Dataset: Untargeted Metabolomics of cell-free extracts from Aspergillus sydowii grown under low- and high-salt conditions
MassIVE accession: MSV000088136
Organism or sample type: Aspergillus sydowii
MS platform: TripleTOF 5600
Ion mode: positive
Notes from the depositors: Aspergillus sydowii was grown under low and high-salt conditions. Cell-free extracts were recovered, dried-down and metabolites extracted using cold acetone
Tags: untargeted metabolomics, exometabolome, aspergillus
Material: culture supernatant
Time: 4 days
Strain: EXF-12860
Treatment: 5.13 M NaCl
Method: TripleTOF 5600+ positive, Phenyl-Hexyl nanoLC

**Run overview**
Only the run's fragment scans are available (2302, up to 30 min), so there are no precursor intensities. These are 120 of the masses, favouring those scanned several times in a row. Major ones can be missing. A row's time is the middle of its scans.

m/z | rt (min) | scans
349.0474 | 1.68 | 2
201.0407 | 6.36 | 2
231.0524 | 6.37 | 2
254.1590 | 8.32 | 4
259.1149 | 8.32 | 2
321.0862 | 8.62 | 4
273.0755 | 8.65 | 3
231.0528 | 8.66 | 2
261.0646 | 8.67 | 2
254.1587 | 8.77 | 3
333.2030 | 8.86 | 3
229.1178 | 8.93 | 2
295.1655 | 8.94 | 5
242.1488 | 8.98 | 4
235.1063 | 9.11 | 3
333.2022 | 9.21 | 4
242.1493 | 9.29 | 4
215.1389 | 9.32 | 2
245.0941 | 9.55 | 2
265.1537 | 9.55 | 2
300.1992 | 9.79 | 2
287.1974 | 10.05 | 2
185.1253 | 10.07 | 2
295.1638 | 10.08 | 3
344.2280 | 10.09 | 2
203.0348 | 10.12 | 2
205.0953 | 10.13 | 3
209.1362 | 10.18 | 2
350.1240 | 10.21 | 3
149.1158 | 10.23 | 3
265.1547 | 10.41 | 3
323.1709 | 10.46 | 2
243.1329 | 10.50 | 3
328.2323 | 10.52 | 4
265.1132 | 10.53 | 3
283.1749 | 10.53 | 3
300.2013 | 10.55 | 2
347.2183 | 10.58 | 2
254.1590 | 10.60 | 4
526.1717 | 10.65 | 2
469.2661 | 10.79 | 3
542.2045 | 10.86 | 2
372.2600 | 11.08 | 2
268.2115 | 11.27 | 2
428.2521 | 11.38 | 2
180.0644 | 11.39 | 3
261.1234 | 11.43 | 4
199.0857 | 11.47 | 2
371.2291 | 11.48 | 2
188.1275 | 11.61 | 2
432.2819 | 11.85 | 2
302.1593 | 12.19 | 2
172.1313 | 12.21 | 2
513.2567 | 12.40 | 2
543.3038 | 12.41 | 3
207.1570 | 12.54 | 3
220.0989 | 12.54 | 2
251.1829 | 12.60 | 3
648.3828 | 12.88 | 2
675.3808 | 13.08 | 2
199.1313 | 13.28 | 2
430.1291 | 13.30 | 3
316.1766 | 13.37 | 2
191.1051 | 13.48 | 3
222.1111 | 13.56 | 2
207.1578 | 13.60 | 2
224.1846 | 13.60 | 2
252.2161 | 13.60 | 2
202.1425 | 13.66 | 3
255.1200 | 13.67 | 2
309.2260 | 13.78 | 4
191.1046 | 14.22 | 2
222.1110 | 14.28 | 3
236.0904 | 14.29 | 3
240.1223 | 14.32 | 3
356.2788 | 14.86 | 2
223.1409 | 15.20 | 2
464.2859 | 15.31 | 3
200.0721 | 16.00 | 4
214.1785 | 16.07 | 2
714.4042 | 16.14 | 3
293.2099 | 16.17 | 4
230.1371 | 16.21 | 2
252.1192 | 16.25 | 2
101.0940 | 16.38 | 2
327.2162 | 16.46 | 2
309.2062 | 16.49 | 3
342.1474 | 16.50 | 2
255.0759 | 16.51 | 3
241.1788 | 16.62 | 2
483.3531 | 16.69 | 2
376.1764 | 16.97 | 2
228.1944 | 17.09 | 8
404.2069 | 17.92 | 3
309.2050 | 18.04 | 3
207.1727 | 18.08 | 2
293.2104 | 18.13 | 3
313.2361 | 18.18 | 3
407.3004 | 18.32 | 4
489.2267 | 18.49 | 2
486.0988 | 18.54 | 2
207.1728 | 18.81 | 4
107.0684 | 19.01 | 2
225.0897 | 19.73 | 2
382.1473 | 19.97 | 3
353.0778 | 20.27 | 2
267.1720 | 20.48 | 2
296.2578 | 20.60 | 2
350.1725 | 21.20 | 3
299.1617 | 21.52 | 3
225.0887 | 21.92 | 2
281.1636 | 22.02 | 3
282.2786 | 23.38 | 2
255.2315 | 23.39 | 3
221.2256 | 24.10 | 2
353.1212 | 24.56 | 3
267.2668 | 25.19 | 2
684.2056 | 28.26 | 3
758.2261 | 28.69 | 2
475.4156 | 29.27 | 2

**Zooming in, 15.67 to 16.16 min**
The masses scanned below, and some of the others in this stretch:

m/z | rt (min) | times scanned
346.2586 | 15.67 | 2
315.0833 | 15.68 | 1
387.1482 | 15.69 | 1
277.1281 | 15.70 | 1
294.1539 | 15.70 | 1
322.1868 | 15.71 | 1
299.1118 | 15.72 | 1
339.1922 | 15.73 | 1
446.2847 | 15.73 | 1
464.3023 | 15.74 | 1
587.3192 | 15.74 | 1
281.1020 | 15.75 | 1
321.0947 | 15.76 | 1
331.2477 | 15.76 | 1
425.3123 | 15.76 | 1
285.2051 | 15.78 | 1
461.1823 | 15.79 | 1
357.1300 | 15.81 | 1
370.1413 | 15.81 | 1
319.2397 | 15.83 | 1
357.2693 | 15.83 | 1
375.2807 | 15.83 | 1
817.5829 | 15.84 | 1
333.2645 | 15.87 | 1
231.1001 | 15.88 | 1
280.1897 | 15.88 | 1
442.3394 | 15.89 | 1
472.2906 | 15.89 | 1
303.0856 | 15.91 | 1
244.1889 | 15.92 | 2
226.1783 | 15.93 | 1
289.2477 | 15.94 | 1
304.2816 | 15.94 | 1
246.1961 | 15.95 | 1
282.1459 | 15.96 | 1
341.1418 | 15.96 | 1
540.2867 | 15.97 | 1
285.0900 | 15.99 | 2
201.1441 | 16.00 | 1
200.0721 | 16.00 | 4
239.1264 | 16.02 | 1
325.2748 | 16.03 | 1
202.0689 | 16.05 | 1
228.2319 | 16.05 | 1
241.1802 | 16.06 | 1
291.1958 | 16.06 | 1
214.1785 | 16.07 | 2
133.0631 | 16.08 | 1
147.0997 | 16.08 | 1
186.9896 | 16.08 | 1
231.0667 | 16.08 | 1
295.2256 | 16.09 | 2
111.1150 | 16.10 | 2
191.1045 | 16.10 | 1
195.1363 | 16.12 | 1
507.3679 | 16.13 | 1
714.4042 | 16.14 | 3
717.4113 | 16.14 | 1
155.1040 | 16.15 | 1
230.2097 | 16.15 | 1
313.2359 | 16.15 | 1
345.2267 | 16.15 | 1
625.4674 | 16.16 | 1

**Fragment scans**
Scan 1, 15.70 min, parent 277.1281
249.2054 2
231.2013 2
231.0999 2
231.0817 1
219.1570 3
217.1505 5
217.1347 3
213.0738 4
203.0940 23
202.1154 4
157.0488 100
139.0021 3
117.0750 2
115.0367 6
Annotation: [M+H]+ of C12H20O7, probably Triethyl citrate, CCOC(=O)CC(O)(CC(=O)OCC)C(=O)OCC.
Ranked candidates for C12H20O7 [M+H]+: Triethyl citrate, CCOC(=O)CC(O)(CC(=O)OCC)C(=O)OCC (0.73); diethyl 3-hydroxy-3-(2-methoxyacetyl)pentanedioate, CCOC(=O)CC(O)(CC(=O)OCC)C(=O)COC (0.05); other (0.22)
Peaks: 157.0488: C7H9O4+; 203.0940: C9H15O5+ loss of C3H6O2; 213.0738: C10H13O5+

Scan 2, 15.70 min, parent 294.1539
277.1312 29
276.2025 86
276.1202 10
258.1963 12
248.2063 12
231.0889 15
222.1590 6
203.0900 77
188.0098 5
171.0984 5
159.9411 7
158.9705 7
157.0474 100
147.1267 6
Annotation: Elutes with scan 1, and together they fit one molecule, C12H20O7, as [M+H]+ there and [M+NH4]+ here. The ion is then C12H24NO7+.

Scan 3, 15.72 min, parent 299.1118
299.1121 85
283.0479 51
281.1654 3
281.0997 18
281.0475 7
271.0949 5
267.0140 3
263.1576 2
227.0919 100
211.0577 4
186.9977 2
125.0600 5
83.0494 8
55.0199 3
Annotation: Elutes with scan 1, and the two masses fit one molecule, C12H20O7, as [M+H]+ there and [M+Na]+ here. Going by this scan only: [M+H]+ of C14H18O7; best candidate, uncertain: pentaerythritol triacetate, C=CC(=O)OCC(CO)(COC(=O)C=C)COC(=O)C=C.
Ranked candidates for C14H18O7 [M+H]+: pentaerythritol triacetate, C=CC(=O)OCC(CO)(COC(=O)C=C)COC(=O)C=C (0.54); C=CC(=O)OCC(CCO)(COC(=O)C=C)OC(=O)C=C (0.07); C=CC(=O)OCC(CO)C(COC(=O)C=C)OC(=O)C=C (0.07); [5-hydroxy-2,3-di(prop-2-enoyloxy)pentyl] prop-2-enoate, C=CC(=O)OCC(OC(=O)C=C)C(CCO)OC(=O)C=C (0.05); other (0.27)
Peaks: 83.0494: C5H7O+; 125.0600: C7H9O2+; 227.0919: C11H15O5+ loss of C3H4O2; 281.0997: C14H17O6+ loss of H2O; 299.1121: precursor

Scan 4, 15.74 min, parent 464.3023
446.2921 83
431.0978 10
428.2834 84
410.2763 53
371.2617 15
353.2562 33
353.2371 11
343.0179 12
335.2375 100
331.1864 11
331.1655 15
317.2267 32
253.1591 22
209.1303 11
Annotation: [M+H]+ of C26H41NO6; best candidate, uncertain: 7-oxo-glycodeoxycholate, CC(CCC(=O)NCC(=O)O)C1CCC2C3C(=O)CC4CC(O)CCC4(C)C3CC(O)C12C. Class: Steroids and steroid derivatives.
Ranked candidates for C26H41NO6 [M+H]+: 7-oxo-glycodeoxycholate, CC(CCC(=O)NCC(=O)O)C1CCC2C3C(=O)CC4CC(O)CCC4(C)C3CC(O)C12C (0.55); other (0.45)
Peaks: 209.1303: C16H17+; 253.1591: C18H21O+; 317.2267: C24H29+; 335.2375: C24H31O+; 371.2617: C24H35O3+ loss of C2H7NO3; 428.2834: C26H38NO4+ loss of 2 H2O; 446.2921: C26H40NO5+ loss of H2O

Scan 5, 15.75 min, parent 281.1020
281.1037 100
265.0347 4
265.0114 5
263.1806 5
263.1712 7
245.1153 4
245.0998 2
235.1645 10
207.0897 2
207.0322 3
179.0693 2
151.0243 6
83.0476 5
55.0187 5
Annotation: Ion formula C14H17O6+; adduct and structure open. This ion alone may not settle the call.

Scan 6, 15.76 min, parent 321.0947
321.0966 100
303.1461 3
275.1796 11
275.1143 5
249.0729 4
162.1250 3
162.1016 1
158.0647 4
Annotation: Ion formula C14H18NaO7+; adduct and structure open. This ion alone may not settle the call.

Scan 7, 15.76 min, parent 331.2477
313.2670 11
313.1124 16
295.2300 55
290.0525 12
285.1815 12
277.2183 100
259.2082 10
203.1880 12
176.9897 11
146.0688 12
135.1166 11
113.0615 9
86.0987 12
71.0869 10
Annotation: Ion formula probably C18H35O5+.
Peaks: 71.0869: C5H11+; 113.0615: C6H9O2+; 135.1166: C10H15+; 259.2082: C18H27O+; 277.2183: C18H29O2+ loss of 3 H2O; 295.2300: C18H31O3+ loss of 2 H2O

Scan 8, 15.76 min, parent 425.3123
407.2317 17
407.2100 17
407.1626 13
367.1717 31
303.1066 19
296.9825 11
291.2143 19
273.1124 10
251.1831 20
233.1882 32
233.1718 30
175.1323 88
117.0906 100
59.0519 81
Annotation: [M+H]+ of C21H44O8, probably PPG (7), CC(O)COC(C)COC(C)COC(C)COC(C)COC(C)COC(C)CO.
Ranked candidates for C21H44O8 [M+H]+: PPG (7), CC(O)COC(C)COC(C)COC(C)COC(C)COC(C)COC(C)CO (0.83); CC(O)COCC(C)OCC(C)OCC(C)OCC(C)OCC(C)OCC(C)O (0.06); other (0.11)
Peaks: 117.0906: C6H13O2+; 175.1323: C9H19O3+; 233.1882: C16H25O+; 251.1831: C12H27O5+; 291.2143: C15H31O5+

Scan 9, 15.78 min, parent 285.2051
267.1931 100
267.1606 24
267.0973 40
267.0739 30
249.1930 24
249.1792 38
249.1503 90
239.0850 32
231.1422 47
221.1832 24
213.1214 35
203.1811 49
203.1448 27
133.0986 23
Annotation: Ion formula probably C16H29O4+. Much of the strong signal is not assigned to this ion.

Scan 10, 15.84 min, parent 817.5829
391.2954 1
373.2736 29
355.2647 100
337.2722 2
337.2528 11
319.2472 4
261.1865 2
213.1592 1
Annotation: Ion formula C48H81O10+; adduct and structure open.
Peaks: 337.2528: C24H33O+; 355.2647: C24H35O2+; 373.2736: C24H37O3+

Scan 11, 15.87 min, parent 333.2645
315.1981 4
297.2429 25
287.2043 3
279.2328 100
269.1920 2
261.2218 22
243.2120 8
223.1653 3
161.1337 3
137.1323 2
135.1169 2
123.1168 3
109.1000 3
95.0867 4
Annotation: C18H37O5+; most likely C18H36O5 as [M+H]+. No structure assigned.
Peaks: 243.2120: C18H27+; 261.2218: C18H29O+; 279.2328: C18H31O2+ loss of 3 H2O; 297.2429: C18H33O3+ loss of 2 H2O

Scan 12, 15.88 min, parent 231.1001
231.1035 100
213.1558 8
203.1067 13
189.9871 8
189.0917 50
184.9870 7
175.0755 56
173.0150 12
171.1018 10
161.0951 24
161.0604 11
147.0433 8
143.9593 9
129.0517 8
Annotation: Ion formula probably C14H15O3+.
Peaks: 147.0433: C9H7O2+ loss of C5H8O; 161.0604: C10H9O2+ loss of C4H6O; 161.0951: C11H13O+ loss of C3H2O2; 175.0755: C11H11O2+ loss of C3H4O; 189.0917: C12H13O2+ loss of C2H2O; 203.1067: C13H15O2+ loss of CO; 231.1035: precursor

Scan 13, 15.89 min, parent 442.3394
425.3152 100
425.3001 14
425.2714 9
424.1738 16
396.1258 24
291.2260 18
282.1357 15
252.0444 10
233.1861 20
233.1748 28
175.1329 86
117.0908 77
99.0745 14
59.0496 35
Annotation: [M+NH4]+ of C21H44O8; best candidate, uncertain: PPG (7), CC(O)COC(C)COC(C)COC(C)COC(C)COC(C)COC(C)CO.
Ranked candidates for C21H44O8 [M+NH4]+: PPG (7), CC(O)COC(C)COC(C)COC(C)COC(C)COC(C)COC(C)CO (0.60); other (0.40)
Peaks: 59.0496: C3H7O+; 117.0908: C6H13O2+; 175.1329: C9H19O3+; 233.1748: C12H25O4+; 425.3152: C21H45O8+ loss of NH3

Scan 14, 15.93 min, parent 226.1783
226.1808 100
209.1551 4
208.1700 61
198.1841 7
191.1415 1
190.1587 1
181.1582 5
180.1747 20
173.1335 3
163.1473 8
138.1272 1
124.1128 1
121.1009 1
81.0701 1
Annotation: C13H24NO2+; most likely C13H23NO2 as [M+H]+. No structure assigned.
Peaks: 163.1473: C12H19+ loss of CH5NO2; 173.1335: C13H17+ loss of 2 H2O + NH3; 180.1747: C12H22N+ loss of CH2O2; 181.1582: C12H21O+ loss of CH3NO; 198.1841: C12H24NO+ loss of CO; 208.1700: C13H22NO+ loss of H2O; 209.1551: C13H21O2+ loss of NH3; 226.1808: precursor

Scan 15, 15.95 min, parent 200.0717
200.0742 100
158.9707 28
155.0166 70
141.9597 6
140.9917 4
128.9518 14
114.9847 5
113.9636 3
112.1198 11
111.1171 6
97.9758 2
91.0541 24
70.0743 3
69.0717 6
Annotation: Probably not a sample metabolite as such: iron adduct ion, FeC8H18NO+.

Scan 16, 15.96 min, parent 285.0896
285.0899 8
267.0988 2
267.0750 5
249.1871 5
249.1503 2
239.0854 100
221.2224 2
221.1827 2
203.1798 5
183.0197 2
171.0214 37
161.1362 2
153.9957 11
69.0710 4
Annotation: C12H17N2O4S+; most likely C12H16N2O4S as [M+H]+. No structure assigned.
Ranked candidates for C12H16N2O4S [M+H]+: CCC(C)C(NC(=O)c1cc(C(N)=O)cs1)C(=O)O (0.19); 3-methyl-2-[(2-nitrophenyl)sulfanylamino]pentanoic acid, CCC(C)C(NSc1ccccc1[N+](=O)[O-])C(=O)O (0.12); other (0.69)
Peaks: 153.9957: C6H4NO2S+; 171.0214: C6H7N2O2S+; 239.0854: C11H15N2O2S+ loss of CH2O2; 285.0899: precursor

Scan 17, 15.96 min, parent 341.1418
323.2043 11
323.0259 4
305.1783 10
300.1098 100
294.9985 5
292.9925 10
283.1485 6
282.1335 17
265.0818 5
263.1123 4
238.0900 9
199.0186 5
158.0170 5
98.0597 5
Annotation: Ion formula probably C20H21O5+. A better scan would help confirm this. Much of the strong signal is not assigned to this ion.

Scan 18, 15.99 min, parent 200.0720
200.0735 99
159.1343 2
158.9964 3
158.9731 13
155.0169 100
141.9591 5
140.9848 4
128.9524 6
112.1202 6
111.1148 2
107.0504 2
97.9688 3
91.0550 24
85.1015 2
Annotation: Probably not a sample metabolite as such: iron adduct ion, FeC8H18NO+.

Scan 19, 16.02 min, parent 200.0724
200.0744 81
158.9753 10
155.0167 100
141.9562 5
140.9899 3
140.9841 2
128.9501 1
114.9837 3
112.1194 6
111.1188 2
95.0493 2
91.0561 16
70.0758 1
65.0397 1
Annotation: Probably not a sample metabolite as such: iron adduct ion, FeC8H18NO+.

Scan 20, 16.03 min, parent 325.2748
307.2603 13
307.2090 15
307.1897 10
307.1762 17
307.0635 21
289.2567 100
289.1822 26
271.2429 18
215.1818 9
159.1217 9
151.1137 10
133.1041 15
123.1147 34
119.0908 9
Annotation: Ion formula probably C20H37O3+.

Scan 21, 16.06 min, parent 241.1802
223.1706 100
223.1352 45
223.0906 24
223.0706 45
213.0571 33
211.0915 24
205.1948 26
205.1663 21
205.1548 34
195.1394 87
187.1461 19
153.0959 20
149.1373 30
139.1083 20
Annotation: Ion formula probably C14H25O3+.

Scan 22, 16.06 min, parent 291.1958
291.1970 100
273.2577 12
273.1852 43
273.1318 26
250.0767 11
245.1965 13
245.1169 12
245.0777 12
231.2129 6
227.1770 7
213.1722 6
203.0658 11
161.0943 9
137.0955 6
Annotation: Ion formula probably C18H27O3+.

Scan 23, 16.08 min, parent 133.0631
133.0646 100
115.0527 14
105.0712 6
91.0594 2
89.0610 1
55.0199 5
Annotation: Ion formula probably C9H9O+.
Ranked candidates for C9H8O [M+H]+: cinnamaldehyde, O=CC=Cc1ccccc1 (0.36); other (0.64)
Peaks: 105.0712: C8H9+ loss of CO; 115.0527: C9H7+ loss of H2O; 133.0646: precursor

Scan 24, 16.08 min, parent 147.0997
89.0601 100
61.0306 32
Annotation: Ion formula probably C7H15O3+.
Peaks: 89.0601: C4H9O2+ loss of C3H6O

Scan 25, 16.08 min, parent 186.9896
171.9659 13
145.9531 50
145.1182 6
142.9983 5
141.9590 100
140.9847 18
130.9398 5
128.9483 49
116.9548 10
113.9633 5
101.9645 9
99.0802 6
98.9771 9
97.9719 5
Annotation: Likely inorganic or metal-containing ion.

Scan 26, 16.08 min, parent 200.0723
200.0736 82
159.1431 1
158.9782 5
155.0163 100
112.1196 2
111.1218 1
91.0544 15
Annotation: Probably not a sample metabolite as such: iron adduct ion, FeC8H18NO+.

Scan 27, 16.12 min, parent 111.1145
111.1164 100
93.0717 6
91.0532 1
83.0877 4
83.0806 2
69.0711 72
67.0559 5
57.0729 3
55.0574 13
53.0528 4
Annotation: Ion formula probably C8H15+.
Peaks: 67.0559: C5H7+ loss of C3H8; 69.0711: C5H9+ loss of C3H6; 111.1164: precursor

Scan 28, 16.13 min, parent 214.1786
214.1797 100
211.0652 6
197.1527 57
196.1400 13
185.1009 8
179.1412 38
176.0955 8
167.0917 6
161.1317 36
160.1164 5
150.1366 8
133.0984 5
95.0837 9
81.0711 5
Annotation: Ion formula C12H24NO2+; adduct and structure open.
Peaks: 81.0711: C6H9+; 161.1317: C12H17+ loss of 2 H2O + NH3; 179.1412: C12H19O+ loss of H2O + NH3; 197.1527: C12H21O2+ loss of NH3; 214.1797: precursor

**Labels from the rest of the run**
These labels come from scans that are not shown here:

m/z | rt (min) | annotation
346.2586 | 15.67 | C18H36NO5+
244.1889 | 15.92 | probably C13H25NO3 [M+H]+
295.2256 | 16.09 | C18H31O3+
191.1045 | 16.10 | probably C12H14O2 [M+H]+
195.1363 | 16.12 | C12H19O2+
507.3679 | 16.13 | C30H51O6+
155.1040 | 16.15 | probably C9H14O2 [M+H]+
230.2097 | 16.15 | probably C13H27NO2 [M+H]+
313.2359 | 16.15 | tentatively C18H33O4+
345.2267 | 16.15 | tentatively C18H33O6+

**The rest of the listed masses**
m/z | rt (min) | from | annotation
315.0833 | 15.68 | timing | probably [M+K]+ of the molecule that gives 277.1281 (likely Triethyl citrate), usually a lab contaminant
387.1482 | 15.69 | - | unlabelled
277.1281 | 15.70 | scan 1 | likely Triethyl citrate, C12H20O7 [M+H]+, usually a lab contaminant
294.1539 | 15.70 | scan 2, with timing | probably [M+NH4]+ of the molecule that gives 277.1281 (likely Triethyl citrate), usually a lab contaminant
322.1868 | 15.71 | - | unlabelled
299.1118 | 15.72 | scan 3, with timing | tentatively pentaerythritol triacetate, C14H18O7 [M+H]+, usually a lab contaminant, though it may just be [M+Na]+ of the molecule that gives 277.1281 (likely Triethyl citrate), usually a lab contaminant
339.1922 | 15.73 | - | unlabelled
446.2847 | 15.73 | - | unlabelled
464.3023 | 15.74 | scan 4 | tentatively 7-oxo-glycodeoxycholate, C26H41NO6 [M+H]+
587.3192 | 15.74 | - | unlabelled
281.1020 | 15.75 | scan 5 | probably C14H17O6+
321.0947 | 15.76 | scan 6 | probably C14H18NaO7+
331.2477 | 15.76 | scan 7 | tentatively C18H35O5+
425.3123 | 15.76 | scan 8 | likely PPG (7), C21H44O8 [M+H]+, usually a lab contaminant
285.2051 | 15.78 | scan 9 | tentatively C16H29O4+ (the spectrum may be mixed)
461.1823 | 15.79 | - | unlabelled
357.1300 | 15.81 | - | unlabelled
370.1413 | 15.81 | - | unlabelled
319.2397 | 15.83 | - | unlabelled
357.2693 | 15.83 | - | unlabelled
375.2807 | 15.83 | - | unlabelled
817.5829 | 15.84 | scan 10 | C48H81O10+
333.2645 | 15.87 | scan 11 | probably C18H36O5 [M+H]+
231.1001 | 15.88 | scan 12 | tentatively C14H15O3+
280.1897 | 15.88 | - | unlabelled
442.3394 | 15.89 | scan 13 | tentatively PPG (7), C21H44O8 [M+NH4]+, usually a lab contaminant
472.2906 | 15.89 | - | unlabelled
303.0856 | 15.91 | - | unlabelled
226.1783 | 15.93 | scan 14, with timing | probably [M+H-H2O]+ of the molecule that gives 244.1889 (C13H25NO3)
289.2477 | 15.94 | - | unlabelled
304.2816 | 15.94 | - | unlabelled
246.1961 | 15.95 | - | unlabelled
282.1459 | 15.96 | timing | probably [M+K]+ of the molecule that gives 244.1889 (C13H25NO3)
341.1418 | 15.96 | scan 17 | tentatively C20H21O5+ (the spectrum may be mixed)
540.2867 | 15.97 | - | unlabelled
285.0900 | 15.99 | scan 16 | probably C12H16N2O4S [M+H]+
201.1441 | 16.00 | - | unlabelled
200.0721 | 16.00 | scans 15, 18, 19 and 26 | probably an iron adduct ion
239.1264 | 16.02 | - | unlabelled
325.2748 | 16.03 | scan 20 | tentatively C20H37O3+
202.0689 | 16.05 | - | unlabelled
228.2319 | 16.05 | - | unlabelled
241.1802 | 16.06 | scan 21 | tentatively C14H25O3+
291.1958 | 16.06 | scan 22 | tentatively C18H27O3+
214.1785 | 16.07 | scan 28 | C12H24NO2+
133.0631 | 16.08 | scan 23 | tentatively C9H9O+
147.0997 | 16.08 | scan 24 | tentatively C7H15O3+
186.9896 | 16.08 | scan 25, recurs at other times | probably an inorganic or metal-containing ion (perhaps background, or a peak's tail)
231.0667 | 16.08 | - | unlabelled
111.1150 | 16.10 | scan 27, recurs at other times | tentatively C8H15+ (perhaps background, or a peak's tail)
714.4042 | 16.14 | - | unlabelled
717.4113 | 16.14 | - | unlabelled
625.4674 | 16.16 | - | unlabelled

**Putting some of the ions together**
- At 15.70 min, 3 masses probably come from one molecule, likely Triethyl citrate (C12H20O7), usually a lab contaminant: 277.1281 [M+H]+, 294.1539 [M+NH4]+ and 315.0833 [M+K]+.
- At 15.92 min, 3 masses probably come from one molecule, C13H25NO3: 244.1889 [M+H]+, 282.1459 [M+K]+ and 226.1783 [M+H-H2O]+.